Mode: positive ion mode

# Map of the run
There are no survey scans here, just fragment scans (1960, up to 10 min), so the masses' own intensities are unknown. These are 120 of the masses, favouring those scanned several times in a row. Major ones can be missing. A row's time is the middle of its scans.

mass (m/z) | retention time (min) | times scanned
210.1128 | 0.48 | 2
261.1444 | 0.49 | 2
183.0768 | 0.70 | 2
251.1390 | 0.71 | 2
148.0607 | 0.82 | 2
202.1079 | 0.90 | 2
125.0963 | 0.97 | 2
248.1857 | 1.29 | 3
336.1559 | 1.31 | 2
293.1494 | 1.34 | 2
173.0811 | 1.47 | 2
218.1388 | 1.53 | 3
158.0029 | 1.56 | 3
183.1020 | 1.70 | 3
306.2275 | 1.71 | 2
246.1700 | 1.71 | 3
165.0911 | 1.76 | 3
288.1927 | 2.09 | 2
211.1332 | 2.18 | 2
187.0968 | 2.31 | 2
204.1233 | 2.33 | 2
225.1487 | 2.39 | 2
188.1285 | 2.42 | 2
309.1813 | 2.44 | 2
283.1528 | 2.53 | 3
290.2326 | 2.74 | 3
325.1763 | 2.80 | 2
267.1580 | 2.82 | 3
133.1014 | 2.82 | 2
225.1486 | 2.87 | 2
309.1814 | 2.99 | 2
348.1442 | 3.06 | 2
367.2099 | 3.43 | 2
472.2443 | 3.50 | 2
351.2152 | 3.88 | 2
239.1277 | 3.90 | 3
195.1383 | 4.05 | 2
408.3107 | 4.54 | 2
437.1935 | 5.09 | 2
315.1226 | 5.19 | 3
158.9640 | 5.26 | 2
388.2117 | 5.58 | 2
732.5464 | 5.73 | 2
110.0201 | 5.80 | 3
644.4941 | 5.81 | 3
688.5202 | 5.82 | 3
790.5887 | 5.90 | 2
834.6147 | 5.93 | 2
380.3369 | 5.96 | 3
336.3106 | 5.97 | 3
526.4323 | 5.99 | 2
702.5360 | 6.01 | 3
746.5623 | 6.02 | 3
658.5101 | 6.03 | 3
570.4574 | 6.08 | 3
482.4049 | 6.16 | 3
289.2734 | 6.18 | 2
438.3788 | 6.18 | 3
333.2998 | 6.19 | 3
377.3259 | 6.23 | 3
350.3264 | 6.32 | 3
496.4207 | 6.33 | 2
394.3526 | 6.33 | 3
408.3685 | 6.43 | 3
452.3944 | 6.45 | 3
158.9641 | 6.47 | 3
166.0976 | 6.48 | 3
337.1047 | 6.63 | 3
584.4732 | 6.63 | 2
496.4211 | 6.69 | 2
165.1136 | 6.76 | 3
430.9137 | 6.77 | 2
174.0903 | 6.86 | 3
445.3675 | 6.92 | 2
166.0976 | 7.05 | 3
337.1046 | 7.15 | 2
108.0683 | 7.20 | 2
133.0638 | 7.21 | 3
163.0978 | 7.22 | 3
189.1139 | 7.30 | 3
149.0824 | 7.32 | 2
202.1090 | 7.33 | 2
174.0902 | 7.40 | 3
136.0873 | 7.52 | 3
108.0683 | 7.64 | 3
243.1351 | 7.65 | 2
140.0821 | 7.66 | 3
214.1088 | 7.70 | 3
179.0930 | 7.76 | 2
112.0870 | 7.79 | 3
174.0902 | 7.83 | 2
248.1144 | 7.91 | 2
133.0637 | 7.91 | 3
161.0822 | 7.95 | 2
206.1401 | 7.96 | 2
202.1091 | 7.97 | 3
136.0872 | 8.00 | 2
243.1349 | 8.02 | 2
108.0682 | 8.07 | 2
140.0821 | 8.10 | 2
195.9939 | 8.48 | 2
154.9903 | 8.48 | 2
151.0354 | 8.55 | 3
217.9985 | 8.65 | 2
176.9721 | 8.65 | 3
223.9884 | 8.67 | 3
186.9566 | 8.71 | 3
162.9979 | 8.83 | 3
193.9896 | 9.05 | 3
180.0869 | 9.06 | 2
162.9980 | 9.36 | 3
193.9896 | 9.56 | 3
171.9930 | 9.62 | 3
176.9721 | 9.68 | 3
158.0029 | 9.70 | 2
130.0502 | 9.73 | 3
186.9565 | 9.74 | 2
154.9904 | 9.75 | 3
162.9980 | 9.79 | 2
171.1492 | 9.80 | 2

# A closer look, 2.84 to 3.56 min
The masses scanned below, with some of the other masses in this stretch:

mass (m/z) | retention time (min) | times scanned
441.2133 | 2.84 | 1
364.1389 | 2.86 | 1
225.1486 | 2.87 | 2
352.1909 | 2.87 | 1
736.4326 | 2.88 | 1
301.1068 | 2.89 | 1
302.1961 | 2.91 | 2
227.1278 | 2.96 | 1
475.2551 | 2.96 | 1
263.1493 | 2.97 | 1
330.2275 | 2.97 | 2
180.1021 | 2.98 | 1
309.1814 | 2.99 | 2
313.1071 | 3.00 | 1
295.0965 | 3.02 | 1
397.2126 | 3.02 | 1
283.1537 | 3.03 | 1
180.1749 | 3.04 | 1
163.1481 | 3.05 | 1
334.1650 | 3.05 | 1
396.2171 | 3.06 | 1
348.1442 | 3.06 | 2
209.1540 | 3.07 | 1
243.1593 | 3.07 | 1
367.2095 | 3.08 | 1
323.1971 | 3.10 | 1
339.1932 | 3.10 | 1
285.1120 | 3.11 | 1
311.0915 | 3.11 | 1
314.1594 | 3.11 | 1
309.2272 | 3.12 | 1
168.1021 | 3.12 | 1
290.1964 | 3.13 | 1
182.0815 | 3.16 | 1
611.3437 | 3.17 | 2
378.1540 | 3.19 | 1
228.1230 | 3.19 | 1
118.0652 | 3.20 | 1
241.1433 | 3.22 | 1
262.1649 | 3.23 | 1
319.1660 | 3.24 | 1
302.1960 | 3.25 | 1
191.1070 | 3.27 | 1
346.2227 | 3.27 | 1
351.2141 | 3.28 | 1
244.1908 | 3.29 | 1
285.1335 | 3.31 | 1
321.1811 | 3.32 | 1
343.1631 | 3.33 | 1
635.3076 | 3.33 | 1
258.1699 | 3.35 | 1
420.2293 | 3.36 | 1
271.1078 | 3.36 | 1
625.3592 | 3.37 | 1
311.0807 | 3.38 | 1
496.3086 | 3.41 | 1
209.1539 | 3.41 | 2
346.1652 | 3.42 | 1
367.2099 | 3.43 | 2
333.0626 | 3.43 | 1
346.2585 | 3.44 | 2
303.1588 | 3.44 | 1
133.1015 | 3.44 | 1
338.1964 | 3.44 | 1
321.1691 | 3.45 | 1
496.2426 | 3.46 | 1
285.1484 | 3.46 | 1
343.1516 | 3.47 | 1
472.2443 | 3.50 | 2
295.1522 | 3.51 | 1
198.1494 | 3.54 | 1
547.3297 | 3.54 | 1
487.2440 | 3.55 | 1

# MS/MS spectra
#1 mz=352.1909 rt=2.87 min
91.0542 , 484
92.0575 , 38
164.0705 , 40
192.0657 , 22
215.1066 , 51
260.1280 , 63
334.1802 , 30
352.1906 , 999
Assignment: Ion formula C22H26NO3+; adduct and structure open. Confidence 1.00.
Peak assignments:
91.0542 C7H7+
164.0705 C9H10NO2+
192.0657 C10H10NO3+
215.1066 C14H15O2+
260.1280 C15H18NO3+ loss of C7H8
334.1802 C22H24NO2+ loss of H2O
352.1906 precursor

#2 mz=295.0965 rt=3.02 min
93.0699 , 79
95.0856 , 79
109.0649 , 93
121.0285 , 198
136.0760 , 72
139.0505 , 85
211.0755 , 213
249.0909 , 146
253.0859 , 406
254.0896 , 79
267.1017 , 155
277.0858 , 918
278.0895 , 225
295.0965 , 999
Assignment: Ion formula C18H15O4+; adduct and structure open. Confidence 1.00.
Peak assignments:
93.0699 C7H9+
109.0649 C7H9O+
121.0285 C7H5O2+
211.0755 C14H11O2+ loss of C4H4O2
249.0909 C17H13O2+ loss of CH2O2
253.0859 C16H13O3+ loss of C2H2O
267.1017 C17H15O3+ loss of CO
277.0858 C18H13O3+ loss of H2O
295.0965 precursor

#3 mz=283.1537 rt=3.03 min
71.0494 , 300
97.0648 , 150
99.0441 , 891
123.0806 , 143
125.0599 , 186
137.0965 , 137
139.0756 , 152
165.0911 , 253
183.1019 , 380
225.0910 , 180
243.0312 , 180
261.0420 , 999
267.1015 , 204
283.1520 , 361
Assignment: Ion formula probably C15H23O5+. A better scan would help confirm this. Confidence 0.90.
Peak assignments:
71.0494 C4H7O+
97.0648 C6H9O+
99.0441 C5H7O2+
123.0806 C8H11O+
125.0599 C7H9O2+
137.0965 C9H13O+
139.0756 C8H11O2+
165.0911 C10H13O2+
183.1019 C10H15O3+
283.1520 precursor
Ranked candidates for C15H22O5 [M+H]+:
2,5,8,11,14-Pentadecanepentone, CC(=O)CCC(=O)CCC(=O)CCC(=O)CCC(C)=O 0.11
4,4-bis(2-oxopropyl)nonane-2,5,8-trione, CC(=O)CCC(=O)C(CC(C)=O)(CC(C)=O)CC(C)=O 0.05
none of these 0.84

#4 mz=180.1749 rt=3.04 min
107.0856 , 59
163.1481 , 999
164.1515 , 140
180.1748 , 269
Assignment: Ion formula C12H22N+; adduct and structure open. Confidence 1.00. Likely class: Organonitrogen compounds.
Peak assignments:
107.0856 C8H11+ loss of C4H11N
163.1481 C12H19+ loss of NH3
180.1748 precursor

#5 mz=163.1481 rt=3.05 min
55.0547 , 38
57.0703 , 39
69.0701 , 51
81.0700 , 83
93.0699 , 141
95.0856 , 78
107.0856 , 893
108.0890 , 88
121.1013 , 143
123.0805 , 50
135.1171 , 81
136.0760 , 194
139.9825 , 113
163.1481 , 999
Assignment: Ion formula C12H19+; adduct and structure open. Confidence 1.00.
Peak assignments:
55.0547 C4H7+
57.0703 C4H9+
69.0701 C5H9+ loss of C7H10
81.0700 C6H9+ loss of C6H10
93.0699 C7H9+ loss of C5H10
95.0856 C7H11+ loss of C5H8
107.0856 C8H11+ loss of C4H8
121.1013 C9H13+ loss of C3H6
135.1171 C10H15+ loss of C2H4
163.1481 precursor

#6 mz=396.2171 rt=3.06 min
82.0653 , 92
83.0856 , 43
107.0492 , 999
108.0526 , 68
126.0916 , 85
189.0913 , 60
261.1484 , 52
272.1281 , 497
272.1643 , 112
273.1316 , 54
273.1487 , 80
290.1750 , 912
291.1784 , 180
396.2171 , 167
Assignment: Likely formula C24H29NO4 ([M+H]+, ion C24H30NO4+). Confidence 0.96.
Peak assignments:
82.0653 C5H8N+
83.0856 C6H11+
107.0492 C7H7O+
126.0916 C7H12NO+
189.0913 C12H13O2+
261.1484 C16H21O3+
272.1281 C16H18NO3+
272.1643 C17H22NO2+
273.1487 C17H21O3+
290.1750 C17H24NO3+
396.2171 precursor

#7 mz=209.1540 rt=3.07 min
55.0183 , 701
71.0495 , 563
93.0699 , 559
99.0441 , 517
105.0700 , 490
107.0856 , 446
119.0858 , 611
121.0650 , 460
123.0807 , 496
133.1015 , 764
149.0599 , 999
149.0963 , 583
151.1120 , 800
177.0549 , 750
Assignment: Likely formula C13H20O2 ([M+H]+, ion C13H21O2+). Confidence 0.89.
Peak assignments:
55.0183 C3H3O+
71.0495 C4H7O+
93.0699 C7H9+
99.0441 C5H7O2+
105.0700 C8H9+
107.0856 C8H11+
119.0858 C9H11+ loss of C4H10O2
121.0650 C8H9O+ loss of C5H12O
123.0807 C8H11O+ loss of C5H10O
133.1015 C10H13+ loss of C3H8O2
149.0963 C10H13O+ loss of C3H8O
151.1120 C10H15O+ loss of C3H6O

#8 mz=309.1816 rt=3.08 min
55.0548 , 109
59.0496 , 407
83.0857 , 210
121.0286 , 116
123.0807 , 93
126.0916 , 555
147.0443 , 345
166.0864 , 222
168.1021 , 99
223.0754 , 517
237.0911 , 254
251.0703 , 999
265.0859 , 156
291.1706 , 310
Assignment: Losses from the precursor: H2O to 291.1706. Small ions: 126.0916 C7H12NO+, 123.0807 C8H11O+, 83.0857 C6H11+, 59.0496 C3H7O+, 55.0548 C4H7+.

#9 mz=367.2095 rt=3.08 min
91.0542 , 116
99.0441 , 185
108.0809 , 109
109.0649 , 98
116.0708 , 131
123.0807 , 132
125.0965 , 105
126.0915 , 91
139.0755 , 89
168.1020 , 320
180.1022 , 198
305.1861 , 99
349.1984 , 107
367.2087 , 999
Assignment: Losses from the precursor: H2O to 349.1984. Small ions: 126.0915 C7H12NO+, 125.0965 C8H13O+, 123.0807 C8H11O+, 116.0708 C5H10NO2+, 109.0649 C7H9O+, 108.0809 C7H10N+, 99.0441 C5H7O2+, 91.0542 C7H7+. Often a marker: 91.0542 (benzyl or tropylium); isomers are possible.

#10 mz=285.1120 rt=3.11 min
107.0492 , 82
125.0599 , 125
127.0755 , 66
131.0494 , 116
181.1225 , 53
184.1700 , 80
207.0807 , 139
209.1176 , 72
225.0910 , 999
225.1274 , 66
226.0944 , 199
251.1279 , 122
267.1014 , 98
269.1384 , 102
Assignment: Ion formula C17H17O4+; adduct and structure open. Confidence 0.98.
Peak assignments:
107.0492 C7H7O+
125.0599 C7H9O2+
127.0755 C7H11O2+
131.0494 C9H7O+
207.0807 C15H11O+ loss of C2H6O3
225.0910 C15H13O2+ loss of C2H4O2
267.1014 C17H15O3+ loss of H2O

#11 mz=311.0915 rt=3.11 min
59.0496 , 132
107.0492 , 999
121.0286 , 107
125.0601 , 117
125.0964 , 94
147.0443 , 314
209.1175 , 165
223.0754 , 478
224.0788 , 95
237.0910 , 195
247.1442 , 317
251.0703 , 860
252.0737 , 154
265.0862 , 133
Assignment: Likely formula C18H14O5 ([M+H]+, ion C18H15O5+). Confidence 0.88.
Peak assignments:
59.0496 C3H7O+
107.0492 C7H7O+
121.0286 C7H5O2+
125.0601 C7H9O2+
147.0443 C9H7O2+
223.0754 C15H11O2+ loss of C3H4O3
237.0910 C16H13O2+ loss of C2H2O3
251.0703 C16H11O3+ loss of C2H4O2
265.0862 C17H13O3+ loss of CH2O2

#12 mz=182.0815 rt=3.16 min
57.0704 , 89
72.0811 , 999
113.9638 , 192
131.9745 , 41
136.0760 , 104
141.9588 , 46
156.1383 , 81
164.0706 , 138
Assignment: Ion formula C9H12NO3+; adduct and structure open.

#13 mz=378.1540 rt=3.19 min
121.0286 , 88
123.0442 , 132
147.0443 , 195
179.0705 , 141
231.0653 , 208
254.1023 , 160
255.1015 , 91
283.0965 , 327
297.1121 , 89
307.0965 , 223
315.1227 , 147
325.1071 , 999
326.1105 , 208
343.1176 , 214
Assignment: Likely formula C19H20O7 ([M+NH4]+, ion C19H24NO7+). Confidence 0.94.
Peak assignments:
121.0286 C7H5O2+
123.0442 C7H7O2+
147.0443 C9H7O2+
179.0705 C10H11O3+
231.0653 C13H11O4+
254.1023 C12H16NO5+
255.1015 C16H15O3+
283.0965 C17H15O4+
297.1121 C18H17O4+
307.0965 C19H15O4+
315.1227 C18H19O5+ loss of CH5NO2
325.1071 C19H17O5+ loss of 2 H2O + NH3
343.1176 C19H19O6+ loss of H2O + NH3

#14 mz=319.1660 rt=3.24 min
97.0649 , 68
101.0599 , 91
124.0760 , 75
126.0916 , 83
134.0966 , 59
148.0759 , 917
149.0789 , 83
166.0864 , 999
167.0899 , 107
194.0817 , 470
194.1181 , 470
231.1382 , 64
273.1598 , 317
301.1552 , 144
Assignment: Likely formula C17H22N2O4 ([M+H]+, ion C17H23N2O4+). Confidence 0.89.
Peak assignments:
97.0649 C6H9O+
101.0599 C5H9O2+
124.0760 C7H10NO+
126.0916 C7H12NO+
134.0966 C9H12N+
148.0759 C9H10NO+
166.0864 C9H12NO2+
194.0817 C10H12NO3+
194.1181 C11H16NO2+
231.1382 C15H19O2+ loss of C2H4N2O2
273.1598 C16H21N2O2+ loss of CH2O2
301.1552 C17H21N2O3+ loss of H2O

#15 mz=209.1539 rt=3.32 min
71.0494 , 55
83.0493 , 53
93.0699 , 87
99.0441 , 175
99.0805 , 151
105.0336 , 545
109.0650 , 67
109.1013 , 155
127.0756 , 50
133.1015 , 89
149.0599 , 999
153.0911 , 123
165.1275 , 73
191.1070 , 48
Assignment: Likely formula C13H20O2 ([M+H]+, ion C13H21O2+). Confidence 0.89.
Peak assignments:
71.0494 C4H7O+
83.0493 C5H7O+
93.0699 C7H9+
99.0441 C5H7O2+
99.0805 C6H11O+
105.0336 C7H5O+
109.0650 C7H9O+
109.1013 C8H13+
127.0756 C7H11O2+ loss of C6H10
133.1015 C10H13+ loss of C3H8O2
153.0911 C9H13O2+ loss of C4H8
165.1275 C11H17O+ loss of C2H4O

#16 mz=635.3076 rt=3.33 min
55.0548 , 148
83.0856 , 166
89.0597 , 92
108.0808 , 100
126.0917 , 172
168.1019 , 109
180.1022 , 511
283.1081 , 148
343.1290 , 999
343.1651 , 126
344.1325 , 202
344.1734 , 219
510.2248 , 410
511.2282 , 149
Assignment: Likely formula C34H42N4O8 ([M+H]+, ion C34H43N4O8+). Confidence 0.93. Likely class: Tetrapyrroles and derivatives.
Peak assignments:
55.0548 C4H7+
83.0856 C6H11+
108.0808 C7H10N+
126.0917 C7H12NO+
168.1019 C9H14NO2+
180.1022 C10H14NO2+
283.1081 C16H15N2O3+
343.1290 C18H19N2O5+
343.1651 C19H23N2O4+
344.1734 C19H24N2O4+•
510.2248 C27H32N3O7+

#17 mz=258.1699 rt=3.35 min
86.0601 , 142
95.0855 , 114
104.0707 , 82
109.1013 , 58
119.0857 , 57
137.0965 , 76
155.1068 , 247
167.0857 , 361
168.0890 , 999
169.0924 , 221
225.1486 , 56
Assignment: Ion formula probably C13H24NO4+. A better scan would help confirm this. Much of the strong signal is not assigned to this ion.

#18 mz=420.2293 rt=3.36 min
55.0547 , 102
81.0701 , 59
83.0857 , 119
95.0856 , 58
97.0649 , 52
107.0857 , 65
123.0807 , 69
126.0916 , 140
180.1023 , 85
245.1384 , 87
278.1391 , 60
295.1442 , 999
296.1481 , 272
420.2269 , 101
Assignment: Ion formula probably C25H30N3O3+. A better scan would help confirm this. Confidence 0.66.
Peak assignments:
55.0547 C4H7+
81.0701 C6H9+
83.0857 C6H11+
95.0856 C7H11+
97.0649 C6H9O+
107.0857 C8H11+
123.0807 C8H11O+
126.0916 C7H12NO+
180.1023 C10H14NO2+
295.1442 C18H19N2O2+
420.2269 precursor

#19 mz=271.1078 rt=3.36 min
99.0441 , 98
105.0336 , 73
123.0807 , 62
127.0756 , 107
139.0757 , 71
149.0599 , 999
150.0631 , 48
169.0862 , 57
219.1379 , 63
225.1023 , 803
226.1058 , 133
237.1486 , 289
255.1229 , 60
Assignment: Likely formula C15H14N2O3 ([M+H]+, ion C15H15N2O3+). Confidence 0.93.
Peak assignments:
99.0441 C5H7O2+
105.0336 C7H5O+
123.0807 C8H11O+
127.0756 C7H11O2+
139.0757 C8H11O2+
149.0599 C9H9O2+
225.1023 C14H13N2O+ loss of CH2O2

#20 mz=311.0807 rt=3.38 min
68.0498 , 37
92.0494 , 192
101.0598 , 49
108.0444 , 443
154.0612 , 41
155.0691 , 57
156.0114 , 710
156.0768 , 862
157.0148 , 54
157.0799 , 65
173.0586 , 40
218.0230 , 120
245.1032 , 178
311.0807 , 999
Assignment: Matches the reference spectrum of Sulfadimethoxine. Formula C12H14N4O4S, ion [M+H]+, structure COc1cc(NS(=O)(=O)c2ccc(N)cc2)nc(OC)n1. The isomer Sulfadoxine (COc1ncnc(NS(=O)(=O)c2ccc(N)cc2)c1OC) fits about as well. (Benzenoids > Benzene and substituted derivatives).
Peak assignments:
68.0498 C4H6N+
92.0494 C6H6N+
108.0444 C6H6NO+
154.0612 C6H8N3O2+
156.0114 C6H6NO2S+
156.0768 C6H10N3O2+
218.0230 C6H8N3O4S+ loss of C6H7N
245.1032 C12H13N4O2+ loss of H2O2S
311.0807 precursor

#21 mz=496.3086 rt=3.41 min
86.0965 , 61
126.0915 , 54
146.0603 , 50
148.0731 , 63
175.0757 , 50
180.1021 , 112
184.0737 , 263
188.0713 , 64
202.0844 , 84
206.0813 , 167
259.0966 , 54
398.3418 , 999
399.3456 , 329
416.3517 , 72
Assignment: Ion formula probably C27H46NO5S+. A better scan would help confirm this. Confidence 0.68.
Peak assignments:
86.0965 C5H12N+
126.0915 C7H12NO+
146.0603 C9H8NO+
175.0757 C11H11O2+
180.1021 C10H14NO2+
188.0713 C11H10NO2+
206.0813 C11H12NO3+
259.0966 C15H15O4+
398.3418 C27H44NO+ loss of H2O4S
416.3517 C27H46NO2+ loss of SO3
Ranked candidates for C27H45NO5S [M+H]+:
CC(C)CCCC(C)C1CCC2C3CC(=NO)C4=CC(OS(=O)(=O)O)CCC4(C)C3CCC12C 0.15
none of these 0.85

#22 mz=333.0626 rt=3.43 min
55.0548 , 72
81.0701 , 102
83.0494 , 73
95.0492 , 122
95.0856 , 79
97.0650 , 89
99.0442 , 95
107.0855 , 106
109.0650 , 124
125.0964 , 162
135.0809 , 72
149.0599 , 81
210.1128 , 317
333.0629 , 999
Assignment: Appears at about the same time as scan 20, and the two masses fit one molecule, C12H14N4O4S, as [M+H]+ there and [M+Na]+ here. That would make the ion C12H14N4NaO4S+.
Peak assignments:
55.0548 C4H7+
81.0701 C6H9+
83.0494 C5H7O+
95.0492 C6H7O+
95.0856 C7H11+
97.0650 C6H9O+
99.0442 C5H7O2+
107.0855 C8H11+
109.0650 C7H9O+
125.0964 C8H13O+
135.0809 C9H11O+
149.0599 C9H9O2+
333.0629 precursor

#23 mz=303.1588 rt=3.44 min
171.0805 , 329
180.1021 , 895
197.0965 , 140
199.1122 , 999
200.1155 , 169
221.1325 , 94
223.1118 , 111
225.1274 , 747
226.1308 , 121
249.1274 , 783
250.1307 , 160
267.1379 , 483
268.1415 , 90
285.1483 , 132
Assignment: Ion formula probably C18H23O4+. Another ion of the same compound would help confirm this. Confidence 0.79.
Peak assignments:
171.0805 C12H11O+
197.0965 C14H13O+
199.1122 C14H15O+
221.1325 C17H17+
223.1118 C16H15O+
225.1274 C16H17O+ loss of C2H6O3
249.1274 C18H17O+ loss of 3 H2O
267.1379 C18H19O2+ loss of 2 H2O
285.1483 C18H21O3+ loss of H2O

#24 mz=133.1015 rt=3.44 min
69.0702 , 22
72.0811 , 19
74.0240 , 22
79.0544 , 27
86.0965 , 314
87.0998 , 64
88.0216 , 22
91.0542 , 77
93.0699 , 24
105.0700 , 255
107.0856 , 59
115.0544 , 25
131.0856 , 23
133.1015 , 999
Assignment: Losses from the precursor: C2H4 to 105.0700, C3H6 to 91.0542. Small ions: 131.0856 C10H11+, 107.0856 C8H11+, 105.0700 C8H9+, 93.0699 C7H9+, 91.0542 C7H7+, 79.0544 C6H7+. Often a marker: 91.0542 (benzyl or tropylium); isomers are possible.

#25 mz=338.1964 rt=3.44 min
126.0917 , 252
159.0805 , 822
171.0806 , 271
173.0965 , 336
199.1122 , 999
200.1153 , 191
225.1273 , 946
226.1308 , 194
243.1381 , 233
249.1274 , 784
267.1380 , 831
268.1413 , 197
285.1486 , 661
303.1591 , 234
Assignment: Ion formula probably C18H28NO5+. Confidence 0.85.
Peak assignments:
159.0805 C11H11O+
171.0806 C12H11O+
173.0965 C12H13O+
225.1273 C16H17O+
243.1381 C16H19O2+
249.1274 C18H17O+
267.1380 C18H19O2+
285.1486 C18H21O3+ loss of 2 H2O + NH3
303.1591 C18H23O4+ loss of H2O + NH3

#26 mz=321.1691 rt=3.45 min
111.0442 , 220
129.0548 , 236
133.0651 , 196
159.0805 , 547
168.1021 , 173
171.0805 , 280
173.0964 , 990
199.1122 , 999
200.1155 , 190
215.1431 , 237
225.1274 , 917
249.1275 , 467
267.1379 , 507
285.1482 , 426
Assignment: Likely formula C18H24O5 ([M+H]+, ion C18H25O5+). Confidence 0.80.
Peak assignments:
111.0442 C6H7O2+
129.0548 C6H9O3+
133.0651 C9H9O+
159.0805 C11H11O+
171.0805 C12H11O+
173.0964 C12H13O+
199.1122 C14H15O+
215.1431 C15H19O+
225.1274 C16H17O+
249.1275 C18H17O+
267.1379 C18H19O2+ loss of 3 H2O
285.1482 C18H21O3+ loss of 2 H2O
Ranked candidates for C18H24O5 [M+H]+:
CC1C=Cc2cc(O)ccc2C1CCC(O)CC(O)CC(=O)O 0.47
none of these 0.53

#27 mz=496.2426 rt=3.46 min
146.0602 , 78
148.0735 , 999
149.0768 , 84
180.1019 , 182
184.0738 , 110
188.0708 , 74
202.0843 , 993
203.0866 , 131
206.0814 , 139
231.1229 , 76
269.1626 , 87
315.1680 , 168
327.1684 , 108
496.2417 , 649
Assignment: No confident match or formula.

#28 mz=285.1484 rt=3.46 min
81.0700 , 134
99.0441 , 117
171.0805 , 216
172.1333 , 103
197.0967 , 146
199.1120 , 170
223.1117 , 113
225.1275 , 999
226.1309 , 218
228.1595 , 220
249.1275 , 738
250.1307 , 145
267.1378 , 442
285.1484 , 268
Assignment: Elutes with scan 26, and together they fit one molecule, C18H24O5, as [M+H]+ there and [M+H-2H2O]+ here. That would make the ion C18H21O3+.
Peak assignments:
81.0700 C6H9+
99.0441 C5H7O2+
171.0805 C12H11O+
197.0967 C14H13O+ loss of C4H8O2
199.1120 C14H15O+ loss of C4H6O2
223.1117 C16H15O+ loss of C2H6O2
225.1275 C16H17O+ loss of C2H4O2
249.1275 C18H17O+ loss of 2 H2O
267.1378 C18H19O2+ loss of H2O
285.1484 precursor

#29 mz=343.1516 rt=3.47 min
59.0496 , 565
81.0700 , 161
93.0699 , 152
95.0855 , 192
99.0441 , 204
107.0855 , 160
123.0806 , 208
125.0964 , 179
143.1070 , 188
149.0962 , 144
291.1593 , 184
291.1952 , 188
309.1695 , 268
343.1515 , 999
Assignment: Appears at about the same time as scan 26, and together they fit one molecule, C18H24O5, as [M+H]+ there and [M+Na]+ here. So this ion is probably C18H24NaO5+.
Peak assignments:
59.0496 C3H7O+
81.0700 C6H9+
93.0699 C7H9+
95.0855 C7H11+
99.0441 C5H7O2+
107.0855 C8H11+
123.0806 C8H11O+
125.0964 C8H13O+
143.1070 C8H15O2+
149.0962 C10H13O+
291.1593 C17H23O4+ loss of CHNaO
343.1515 precursor

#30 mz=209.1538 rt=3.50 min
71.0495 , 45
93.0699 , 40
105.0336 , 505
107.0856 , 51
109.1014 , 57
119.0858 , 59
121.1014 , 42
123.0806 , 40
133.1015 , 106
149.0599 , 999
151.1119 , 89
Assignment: Likely formula C13H20O2 ([M+H]+, ion C13H21O2+). Much of the strong signal is not assigned to this ion.

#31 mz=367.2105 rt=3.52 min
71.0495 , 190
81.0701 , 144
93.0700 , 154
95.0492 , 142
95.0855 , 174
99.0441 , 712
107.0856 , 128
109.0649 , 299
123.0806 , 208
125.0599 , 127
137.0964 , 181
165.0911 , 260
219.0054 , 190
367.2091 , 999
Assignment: Ion formula probably C18H32NaO6+. Confidence 0.56.
Peak assignments:
71.0495 C4H7O+
81.0701 C6H9+
93.0700 C7H9+
95.0492 C6H7O+
95.0855 C7H11+
99.0441 C5H7O2+
107.0856 C8H11+
109.0649 C7H9O+
123.0806 C8H11O+
125.0599 C7H9O2+
137.0964 C9H13O+
165.0911 C10H13O2+
367.2091 precursor

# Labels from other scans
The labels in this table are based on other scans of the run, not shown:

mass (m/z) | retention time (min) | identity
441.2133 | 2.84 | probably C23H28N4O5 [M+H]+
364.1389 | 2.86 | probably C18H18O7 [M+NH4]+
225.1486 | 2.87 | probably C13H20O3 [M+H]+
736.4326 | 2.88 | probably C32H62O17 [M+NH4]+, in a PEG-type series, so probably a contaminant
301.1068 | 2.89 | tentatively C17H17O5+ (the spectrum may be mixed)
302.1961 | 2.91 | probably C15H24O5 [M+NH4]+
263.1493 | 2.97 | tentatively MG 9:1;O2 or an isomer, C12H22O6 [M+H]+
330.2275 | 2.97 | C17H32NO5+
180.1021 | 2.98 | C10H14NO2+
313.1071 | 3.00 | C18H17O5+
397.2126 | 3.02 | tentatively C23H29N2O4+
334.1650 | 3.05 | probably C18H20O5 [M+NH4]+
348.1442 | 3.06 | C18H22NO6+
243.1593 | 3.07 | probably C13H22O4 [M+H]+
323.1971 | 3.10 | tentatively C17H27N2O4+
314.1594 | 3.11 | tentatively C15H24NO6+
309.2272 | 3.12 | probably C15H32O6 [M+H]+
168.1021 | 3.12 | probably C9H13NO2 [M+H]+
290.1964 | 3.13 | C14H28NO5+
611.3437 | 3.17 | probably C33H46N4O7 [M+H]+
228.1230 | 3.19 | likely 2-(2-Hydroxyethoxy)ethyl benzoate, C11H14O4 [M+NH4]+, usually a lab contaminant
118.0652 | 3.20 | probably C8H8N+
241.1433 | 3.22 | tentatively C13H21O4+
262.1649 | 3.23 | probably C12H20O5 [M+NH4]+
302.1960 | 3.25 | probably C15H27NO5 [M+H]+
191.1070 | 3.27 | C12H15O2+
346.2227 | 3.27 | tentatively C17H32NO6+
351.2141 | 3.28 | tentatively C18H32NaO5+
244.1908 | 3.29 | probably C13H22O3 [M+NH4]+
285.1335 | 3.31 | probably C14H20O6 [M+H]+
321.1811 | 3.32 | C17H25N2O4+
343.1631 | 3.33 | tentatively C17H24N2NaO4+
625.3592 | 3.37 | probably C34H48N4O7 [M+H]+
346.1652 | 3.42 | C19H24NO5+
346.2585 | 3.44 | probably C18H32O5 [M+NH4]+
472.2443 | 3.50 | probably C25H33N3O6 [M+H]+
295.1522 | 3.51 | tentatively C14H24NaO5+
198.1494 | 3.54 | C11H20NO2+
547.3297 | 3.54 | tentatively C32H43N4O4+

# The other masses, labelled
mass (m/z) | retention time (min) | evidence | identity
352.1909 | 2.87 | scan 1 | C22H26NO3+
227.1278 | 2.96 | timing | probably [M+H-2H2O]+ of the molecule that gives 263.1493 (tentatively MG 9:1;O2 or an isomer)
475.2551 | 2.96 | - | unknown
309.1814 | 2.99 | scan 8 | unknown
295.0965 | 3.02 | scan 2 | C18H15O4+
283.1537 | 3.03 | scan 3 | tentatively C15H23O5+
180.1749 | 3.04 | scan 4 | C12H22N+
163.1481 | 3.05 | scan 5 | C12H19+
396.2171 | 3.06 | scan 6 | probably C24H29NO4 [M+H]+
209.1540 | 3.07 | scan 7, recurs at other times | probably C13H20O2 [M+H]+ (perhaps background, or a peak's tail)
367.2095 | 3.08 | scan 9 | unknown
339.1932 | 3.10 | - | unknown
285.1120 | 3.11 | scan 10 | C17H17O4+
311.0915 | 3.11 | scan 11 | probably C18H14O5 [M+H]+
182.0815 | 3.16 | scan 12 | probably C9H12NO3+
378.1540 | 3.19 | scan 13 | probably C19H20O7 [M+NH4]+
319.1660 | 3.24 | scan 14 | probably C17H22N2O4 [M+H]+
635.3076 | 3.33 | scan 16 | probably C34H42N4O8 [M+H]+
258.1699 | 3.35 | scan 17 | tentatively C13H24NO4+ (the spectrum may be mixed)
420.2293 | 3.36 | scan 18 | tentatively C25H30N3O3+
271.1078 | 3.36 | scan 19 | probably C15H14N2O3 [M+H]+
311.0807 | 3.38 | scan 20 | putatively Sulfadimethoxine or an isomer, C12H14N4O4S [M+H]+, often an added standard
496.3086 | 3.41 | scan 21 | tentatively C27H46NO5S+
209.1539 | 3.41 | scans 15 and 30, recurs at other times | probably C13H20O2 [M+H]+ (perhaps background, or a peak's tail)
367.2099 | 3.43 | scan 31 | tentatively C18H32NaO6+
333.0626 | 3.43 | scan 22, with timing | probably [M+Na]+ of the molecule that gives 311.0807 (putatively Sulfadimethoxine or an isomer), often an added standard
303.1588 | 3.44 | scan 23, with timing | probably [M+H-H2O]+ of the molecule that gives 321.1691 (C18H24O5)
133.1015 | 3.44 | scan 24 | unknown
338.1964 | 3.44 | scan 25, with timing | probably [M+NH4]+ of the molecule that gives 321.1691 (C18H24O5)
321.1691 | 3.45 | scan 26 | probably C18H24O5 [M+H]+
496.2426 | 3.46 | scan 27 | unknown
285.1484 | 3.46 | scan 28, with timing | probably [M+H-2H2O]+ of the molecule that gives 321.1691 (C18H24O5)
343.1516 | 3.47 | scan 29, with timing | probably [M+Na]+ of the molecule that gives 321.1691 (C18H24O5)
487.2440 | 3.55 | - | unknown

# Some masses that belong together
- At 2.97 min, 2 masses probably come from one molecule, tentatively MG 9:1;O2 or an isomer (C12H22O6): 263.1493 [M+H]+ and 227.1278 [M+H-2H2O]+.
- At 3.38 min, 2 masses probably come from one molecule, putatively Sulfadimethoxine or an isomer (C12H14N4O4S), often an added standard: 311.0807 [M+H]+ and 333.0626 [M+Na]+.
- At 3.45 min, 5 masses probably come from one molecule, C18H24O5: 321.1691 [M+H]+, 343.1516 [M+Na]+, 338.1964 [M+NH4]+, 303.1588 [M+H-H2O]+ and 285.1484 [M+H-2H2O]+.